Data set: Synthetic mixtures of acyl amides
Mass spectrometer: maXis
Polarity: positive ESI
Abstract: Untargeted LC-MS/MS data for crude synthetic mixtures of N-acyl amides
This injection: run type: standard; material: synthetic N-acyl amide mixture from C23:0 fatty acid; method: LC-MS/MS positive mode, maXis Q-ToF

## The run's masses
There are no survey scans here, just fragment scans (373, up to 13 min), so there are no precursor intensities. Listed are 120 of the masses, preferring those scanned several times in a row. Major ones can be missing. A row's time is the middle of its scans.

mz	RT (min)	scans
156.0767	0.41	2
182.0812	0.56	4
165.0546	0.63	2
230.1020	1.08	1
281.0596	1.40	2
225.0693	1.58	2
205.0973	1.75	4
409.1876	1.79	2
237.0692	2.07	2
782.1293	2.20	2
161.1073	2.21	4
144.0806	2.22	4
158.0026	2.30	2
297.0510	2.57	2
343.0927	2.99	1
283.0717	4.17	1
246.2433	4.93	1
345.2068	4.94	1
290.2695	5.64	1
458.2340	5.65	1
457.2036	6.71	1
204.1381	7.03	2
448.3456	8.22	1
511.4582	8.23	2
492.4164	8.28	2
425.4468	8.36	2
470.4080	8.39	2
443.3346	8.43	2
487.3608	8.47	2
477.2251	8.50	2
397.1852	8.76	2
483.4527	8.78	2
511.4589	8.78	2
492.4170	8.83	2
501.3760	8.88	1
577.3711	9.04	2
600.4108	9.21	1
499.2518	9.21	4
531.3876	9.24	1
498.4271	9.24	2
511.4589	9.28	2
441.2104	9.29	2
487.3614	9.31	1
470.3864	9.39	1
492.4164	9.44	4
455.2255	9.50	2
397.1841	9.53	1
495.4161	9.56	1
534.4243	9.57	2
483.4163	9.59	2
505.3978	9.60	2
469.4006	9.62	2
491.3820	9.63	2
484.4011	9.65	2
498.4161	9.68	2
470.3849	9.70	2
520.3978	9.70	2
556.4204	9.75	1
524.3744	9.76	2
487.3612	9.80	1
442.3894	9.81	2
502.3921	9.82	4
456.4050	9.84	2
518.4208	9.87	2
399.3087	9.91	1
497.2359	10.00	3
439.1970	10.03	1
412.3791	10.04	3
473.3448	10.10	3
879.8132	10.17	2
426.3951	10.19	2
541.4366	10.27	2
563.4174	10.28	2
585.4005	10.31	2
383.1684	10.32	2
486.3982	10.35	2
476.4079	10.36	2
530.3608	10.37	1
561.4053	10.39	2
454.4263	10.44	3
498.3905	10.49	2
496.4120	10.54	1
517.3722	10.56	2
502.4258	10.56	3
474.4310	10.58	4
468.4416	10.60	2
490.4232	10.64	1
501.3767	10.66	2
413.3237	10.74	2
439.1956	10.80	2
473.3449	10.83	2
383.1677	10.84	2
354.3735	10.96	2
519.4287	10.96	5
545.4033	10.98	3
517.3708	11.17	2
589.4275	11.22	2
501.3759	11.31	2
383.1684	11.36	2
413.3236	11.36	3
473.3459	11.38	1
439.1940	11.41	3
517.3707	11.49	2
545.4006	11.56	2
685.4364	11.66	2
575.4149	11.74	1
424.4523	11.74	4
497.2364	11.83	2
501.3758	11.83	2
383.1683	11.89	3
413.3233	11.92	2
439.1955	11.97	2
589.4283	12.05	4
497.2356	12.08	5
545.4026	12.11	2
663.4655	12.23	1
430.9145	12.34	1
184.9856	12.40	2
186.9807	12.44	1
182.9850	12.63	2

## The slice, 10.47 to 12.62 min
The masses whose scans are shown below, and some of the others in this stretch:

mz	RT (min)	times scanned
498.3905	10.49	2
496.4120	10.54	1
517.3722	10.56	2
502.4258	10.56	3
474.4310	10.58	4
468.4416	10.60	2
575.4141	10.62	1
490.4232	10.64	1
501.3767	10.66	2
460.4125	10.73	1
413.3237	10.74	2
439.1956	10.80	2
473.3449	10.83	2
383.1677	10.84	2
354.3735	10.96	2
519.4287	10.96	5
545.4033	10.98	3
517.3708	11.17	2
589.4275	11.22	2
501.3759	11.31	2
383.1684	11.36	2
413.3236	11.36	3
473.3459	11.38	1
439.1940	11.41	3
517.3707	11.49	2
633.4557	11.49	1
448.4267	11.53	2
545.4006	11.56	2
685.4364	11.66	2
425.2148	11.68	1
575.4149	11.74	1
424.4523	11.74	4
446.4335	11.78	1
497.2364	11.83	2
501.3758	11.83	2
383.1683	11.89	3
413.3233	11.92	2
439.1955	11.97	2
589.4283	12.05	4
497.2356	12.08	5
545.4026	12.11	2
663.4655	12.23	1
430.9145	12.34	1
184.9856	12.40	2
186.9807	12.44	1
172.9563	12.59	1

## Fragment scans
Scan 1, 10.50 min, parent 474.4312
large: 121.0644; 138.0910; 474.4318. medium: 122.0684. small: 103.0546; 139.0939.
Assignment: Composition C31H56NO2+; not identified further. Confidence 1.00. Class: Phenols.
Annotated peaks: 121.0644 C8H9O+ | 138.0910 C8H12NO+ | 474.4318 C31H56NO2+ (precursor)

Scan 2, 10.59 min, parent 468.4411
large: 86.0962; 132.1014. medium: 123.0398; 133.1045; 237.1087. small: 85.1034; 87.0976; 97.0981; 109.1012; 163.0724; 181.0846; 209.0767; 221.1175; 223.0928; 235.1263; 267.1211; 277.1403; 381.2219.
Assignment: C29H58NO3+; most likely C29H57NO3 as [M+H]+. No structure assigned. Confidence 0.99. Class: Carboxylic acids and derivatives.
Annotated peaks: 86.0962 C5H12N+ | 132.1014 C6H14NO2+
Structure candidates for C29H57NO3 [M+H]+, most likely first: 0.11 Leu-C23:0, CCCCCCCCCCCCCCCCCCCCCCC(=O)NC(CC(C)C)C(=O)O (in silico) | 0.89 other

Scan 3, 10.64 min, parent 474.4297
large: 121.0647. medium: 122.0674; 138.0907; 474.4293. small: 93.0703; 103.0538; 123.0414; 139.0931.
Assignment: Composition C31H56NO2+; not identified further. Confidence 1.00. Class: Phenols.
Annotated peaks: 103.0538 C8H7+ | 121.0647 C8H9O+ | 138.0907 C8H12NO+ | 474.4293 C31H56NO2+ (precursor)

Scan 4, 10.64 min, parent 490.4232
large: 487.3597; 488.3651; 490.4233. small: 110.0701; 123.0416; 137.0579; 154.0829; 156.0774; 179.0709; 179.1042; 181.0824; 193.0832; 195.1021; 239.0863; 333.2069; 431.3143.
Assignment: Appears at about the same time as scan 2, and the two masses fit one molecule, C29H57NO3, as [M+H]+ there and [M+Na]+ here. So this ion is probably C29H57NNaO3+.

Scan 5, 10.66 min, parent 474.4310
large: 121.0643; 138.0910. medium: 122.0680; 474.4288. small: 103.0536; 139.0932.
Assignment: Composition C31H56NO2+; not identified further. Confidence 1.00. Class: Phenols.
Annotated peaks: 121.0643 C8H9O+ | 138.0910 C8H12NO+ | 474.4288 C31H56NO2+ (precursor)

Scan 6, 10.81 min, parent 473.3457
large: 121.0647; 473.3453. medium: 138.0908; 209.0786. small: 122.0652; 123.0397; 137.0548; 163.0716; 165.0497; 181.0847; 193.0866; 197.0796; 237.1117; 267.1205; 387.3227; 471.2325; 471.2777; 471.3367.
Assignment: Small ions: 138.0908 C8H12NO+, 121.0647 C8H9O+.

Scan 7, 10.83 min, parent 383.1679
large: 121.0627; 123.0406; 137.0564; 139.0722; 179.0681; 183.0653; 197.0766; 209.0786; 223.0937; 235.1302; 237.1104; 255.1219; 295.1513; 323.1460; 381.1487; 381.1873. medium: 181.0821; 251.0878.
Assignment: Best ion formula, uncertain: C17H28NaO8+. Confidence 0.69.
Annotated peaks: 121.0627 C6H10NaO+ | 137.0564 C6H10NaO2+ | 139.0722 C6H12NaO2+ | 179.0681 C8H12NaO3+ | 181.0821 C8H14NaO3+ | 183.0653 C9H11O4+ | 223.0937 C10H16NaO4+ (C7H12O4 lost) | 235.1302 C12H20NaO3+ (C5H8O5 lost) | 251.0878 C11H16NaO5+ (C6H12O3 lost) | 255.1219 C13H19O5+ (C4H9NaO3 lost) | 295.1513 C14H24NaO5+ (C3H4O3 lost) | 323.1460 C15H24NaO6+ (C2H4O2 lost)

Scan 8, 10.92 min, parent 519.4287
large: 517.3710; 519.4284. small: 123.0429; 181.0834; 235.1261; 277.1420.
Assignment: Composition C33H56N2NaO+; not identified further. This ion alone may not settle the call.

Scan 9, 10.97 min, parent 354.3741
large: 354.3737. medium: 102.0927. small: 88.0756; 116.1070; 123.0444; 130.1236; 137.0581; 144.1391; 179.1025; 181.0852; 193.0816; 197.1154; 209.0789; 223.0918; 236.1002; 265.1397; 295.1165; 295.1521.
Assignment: Small ions: 116.1070 C6H14NO+, 88.0756 C4H10NO+.

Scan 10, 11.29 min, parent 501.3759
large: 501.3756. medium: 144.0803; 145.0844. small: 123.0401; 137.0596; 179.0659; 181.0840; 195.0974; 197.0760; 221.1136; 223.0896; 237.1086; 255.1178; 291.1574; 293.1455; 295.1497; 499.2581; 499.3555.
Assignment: Small ions: 144.0803 C10H10N+, 137.0596 C8H9O2+.

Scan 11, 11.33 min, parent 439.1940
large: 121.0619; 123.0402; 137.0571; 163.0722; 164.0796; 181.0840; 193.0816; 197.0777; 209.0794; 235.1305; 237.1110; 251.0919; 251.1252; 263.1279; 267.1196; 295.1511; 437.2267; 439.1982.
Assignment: Best ion formula, uncertain: C20H32NaO9+. Confidence 0.54.
Annotated peaks: 121.0619 C6H10NaO+ | 137.0571 C6H10NaO2+ | 163.0722 C8H12NaO2+ | 181.0840 C8H14NaO3+ | 197.0777 C8H14NaO4+ | 235.1305 C12H20NaO3+ | 237.1110 C13H17O4+ | 251.1252 C12H20NaO4+ (C8H12O5 lost) | 263.1279 C15H19O4+ | 267.1196 C12H20NaO5+ (C8H12O4 lost) | 295.1511 C14H24NaO5+ (C6H8O4 lost)

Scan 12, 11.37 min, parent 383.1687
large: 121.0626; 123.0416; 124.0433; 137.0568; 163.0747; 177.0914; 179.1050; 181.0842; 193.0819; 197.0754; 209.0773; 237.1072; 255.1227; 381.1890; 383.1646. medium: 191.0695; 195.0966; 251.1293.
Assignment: Best ion formula, uncertain: C17H28NaO8+. Confidence 0.65.
Annotated peaks: 121.0626 C6H10NaO+ | 137.0568 C6H10NaO2+ | 163.0747 C10H11O2+ | 177.0914 C11H13O2+ | 191.0695 C11H11O3+ | 255.1227 C13H19O5+ (C4H9NaO3 lost) | 383.1646 C17H28NaO8+ (precursor)

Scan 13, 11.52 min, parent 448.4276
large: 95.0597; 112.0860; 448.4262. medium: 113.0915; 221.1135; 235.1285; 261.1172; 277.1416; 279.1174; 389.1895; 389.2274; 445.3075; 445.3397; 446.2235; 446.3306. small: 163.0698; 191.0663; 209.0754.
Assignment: Small ions: 112.0860 C5H10N3+, 95.0597 C5H7N2+.

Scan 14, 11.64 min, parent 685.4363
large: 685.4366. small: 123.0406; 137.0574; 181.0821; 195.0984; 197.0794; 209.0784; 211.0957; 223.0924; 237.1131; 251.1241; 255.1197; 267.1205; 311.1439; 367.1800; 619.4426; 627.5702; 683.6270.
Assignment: Composition C42H63NaO4P+; not identified further. This ion alone may not settle the call.

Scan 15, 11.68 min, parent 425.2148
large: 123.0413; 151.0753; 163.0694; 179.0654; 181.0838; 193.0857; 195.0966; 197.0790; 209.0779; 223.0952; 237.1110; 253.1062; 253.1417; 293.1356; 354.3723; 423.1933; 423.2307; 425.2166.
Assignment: C20H34NaO8+; most likely C20H34O8 as [M+Na]+. No structure assigned. A better scan would help confirm this. Confidence 0.84.
Annotated peaks: 151.0753 C9H11O2+ | 181.0838 C8H14NaO3+ | 193.0857 C11H13O3+ | 223.0952 C12H15O4+ | 237.1110 C13H17O4+ | 253.1062 C13H17O5+ | 293.1356 C14H22NaO5+ (C6H12O3 lost) | 425.2166 C20H34NaO8+ (precursor)

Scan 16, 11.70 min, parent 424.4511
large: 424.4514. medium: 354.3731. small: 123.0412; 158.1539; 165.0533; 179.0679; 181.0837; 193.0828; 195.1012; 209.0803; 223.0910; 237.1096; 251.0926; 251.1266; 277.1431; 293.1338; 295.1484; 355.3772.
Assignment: [M+H]+ of C28H57NO; probably N-pentyltricosanamide, CCCCCCCCCCCCCCCCCCCCCCC(=O)NCCCCC or a near isomer.

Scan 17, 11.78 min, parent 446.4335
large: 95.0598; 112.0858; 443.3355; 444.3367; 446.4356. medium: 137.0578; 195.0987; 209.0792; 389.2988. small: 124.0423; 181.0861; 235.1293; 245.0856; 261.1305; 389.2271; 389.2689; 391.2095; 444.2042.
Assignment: Appears at about the same time as scan 16, and together they fit one molecule, C28H57NO, as [M+H]+ there and [M+Na]+ here. So this ion is probably C28H57NNaO+.

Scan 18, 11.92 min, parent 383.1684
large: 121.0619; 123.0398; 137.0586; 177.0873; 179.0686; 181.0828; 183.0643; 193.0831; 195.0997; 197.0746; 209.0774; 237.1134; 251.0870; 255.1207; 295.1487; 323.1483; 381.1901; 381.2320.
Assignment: C17H28NaO8+; most likely C17H28O8 as [M+Na]+. No structure assigned. Confidence 0.86.
Annotated peaks: 121.0619 C6H10NaO+ | 137.0586 C8H9O2+ | 177.0873 C9H14NaO2+ | 181.0828 C8H14NaO3+ | 183.0643 C9H11O4+ | 193.0831 C9H14NaO3+ (C8H14O5 lost) | 195.0997 C9H16NaO3+ (C8H12O5 lost) | 255.1207 C11H20NaO5+ (C6H8O3 lost) | 323.1483 C17H23O6+

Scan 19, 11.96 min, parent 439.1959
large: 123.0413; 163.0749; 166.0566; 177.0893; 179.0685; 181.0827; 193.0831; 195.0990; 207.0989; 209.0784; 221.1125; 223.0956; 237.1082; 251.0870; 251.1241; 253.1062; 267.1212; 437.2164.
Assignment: No annotation.

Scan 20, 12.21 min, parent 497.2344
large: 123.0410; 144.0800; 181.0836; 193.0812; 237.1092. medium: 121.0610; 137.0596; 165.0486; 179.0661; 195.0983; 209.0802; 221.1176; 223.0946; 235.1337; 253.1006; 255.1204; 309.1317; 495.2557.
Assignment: Best ion formula, uncertain: C23H38NaO10+. A better scan would help confirm this.

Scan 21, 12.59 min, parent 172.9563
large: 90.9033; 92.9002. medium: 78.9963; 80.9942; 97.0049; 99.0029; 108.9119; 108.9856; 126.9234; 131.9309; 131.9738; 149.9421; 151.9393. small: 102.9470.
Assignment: Likely inorganic or metal-containing ion. Confidence 0.80.

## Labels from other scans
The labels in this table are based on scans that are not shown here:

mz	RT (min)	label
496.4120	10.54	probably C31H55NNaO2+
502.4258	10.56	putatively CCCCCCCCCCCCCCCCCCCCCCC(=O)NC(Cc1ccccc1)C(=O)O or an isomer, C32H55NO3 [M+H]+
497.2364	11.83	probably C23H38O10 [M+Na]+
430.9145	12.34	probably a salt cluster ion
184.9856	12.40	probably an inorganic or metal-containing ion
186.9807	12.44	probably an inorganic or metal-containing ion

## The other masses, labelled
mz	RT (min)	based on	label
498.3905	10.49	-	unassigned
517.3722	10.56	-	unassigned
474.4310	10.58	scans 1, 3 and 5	C31H56NO2+
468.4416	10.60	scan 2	probably C29H57NO3 [M+H]+
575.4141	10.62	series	likely an ethoxylated polymer, in a series with steps of C2H4O
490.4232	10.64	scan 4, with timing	probably [M+Na]+ of the molecule that gives 468.4416 (C29H57NO3)
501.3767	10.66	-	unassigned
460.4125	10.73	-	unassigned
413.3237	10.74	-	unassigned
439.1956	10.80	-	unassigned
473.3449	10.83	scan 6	unassigned
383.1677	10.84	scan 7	tentatively C17H28NaO8+
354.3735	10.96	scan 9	unassigned
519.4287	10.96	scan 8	probably C33H56N2NaO+
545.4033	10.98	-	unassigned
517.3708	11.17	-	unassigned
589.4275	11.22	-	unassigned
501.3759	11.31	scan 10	unassigned
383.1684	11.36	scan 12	tentatively C17H28NaO8+
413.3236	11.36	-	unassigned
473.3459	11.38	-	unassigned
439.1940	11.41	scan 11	tentatively C20H32NaO9+
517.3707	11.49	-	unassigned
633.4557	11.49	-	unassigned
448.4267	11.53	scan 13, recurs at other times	unassigned (perhaps background, or a peak's tail)
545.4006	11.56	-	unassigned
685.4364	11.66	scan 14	probably C42H63NaO4P+
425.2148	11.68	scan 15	probably C20H34O8 [M+Na]+
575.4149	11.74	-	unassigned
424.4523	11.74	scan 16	likely N-pentyltricosanamide or an isomer, C28H57NO [M+H]+
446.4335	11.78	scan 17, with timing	probably [M+Na]+ of the molecule that gives 424.4523 (likely N-pentyltricosanamide or an isomer)
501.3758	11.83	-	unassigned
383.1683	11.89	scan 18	probably C17H28O8 [M+Na]+
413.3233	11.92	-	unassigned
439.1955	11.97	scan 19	unassigned
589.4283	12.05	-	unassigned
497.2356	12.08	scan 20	tentatively C23H38NaO10+
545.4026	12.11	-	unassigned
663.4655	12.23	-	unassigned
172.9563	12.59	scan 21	probably an inorganic or metal-containing ion

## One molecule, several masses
- At 10.60 min, 2 masses probably come from one molecule, C29H57NO3: 468.4416 [M+H]+ and 490.4232 [M+Na]+.
- At 11.74 min, 2 masses probably come from one molecule, likely N-pentyltricosanamide or an isomer (C28H57NO): 424.4523 [M+H]+ and 446.4335 [M+Na]+.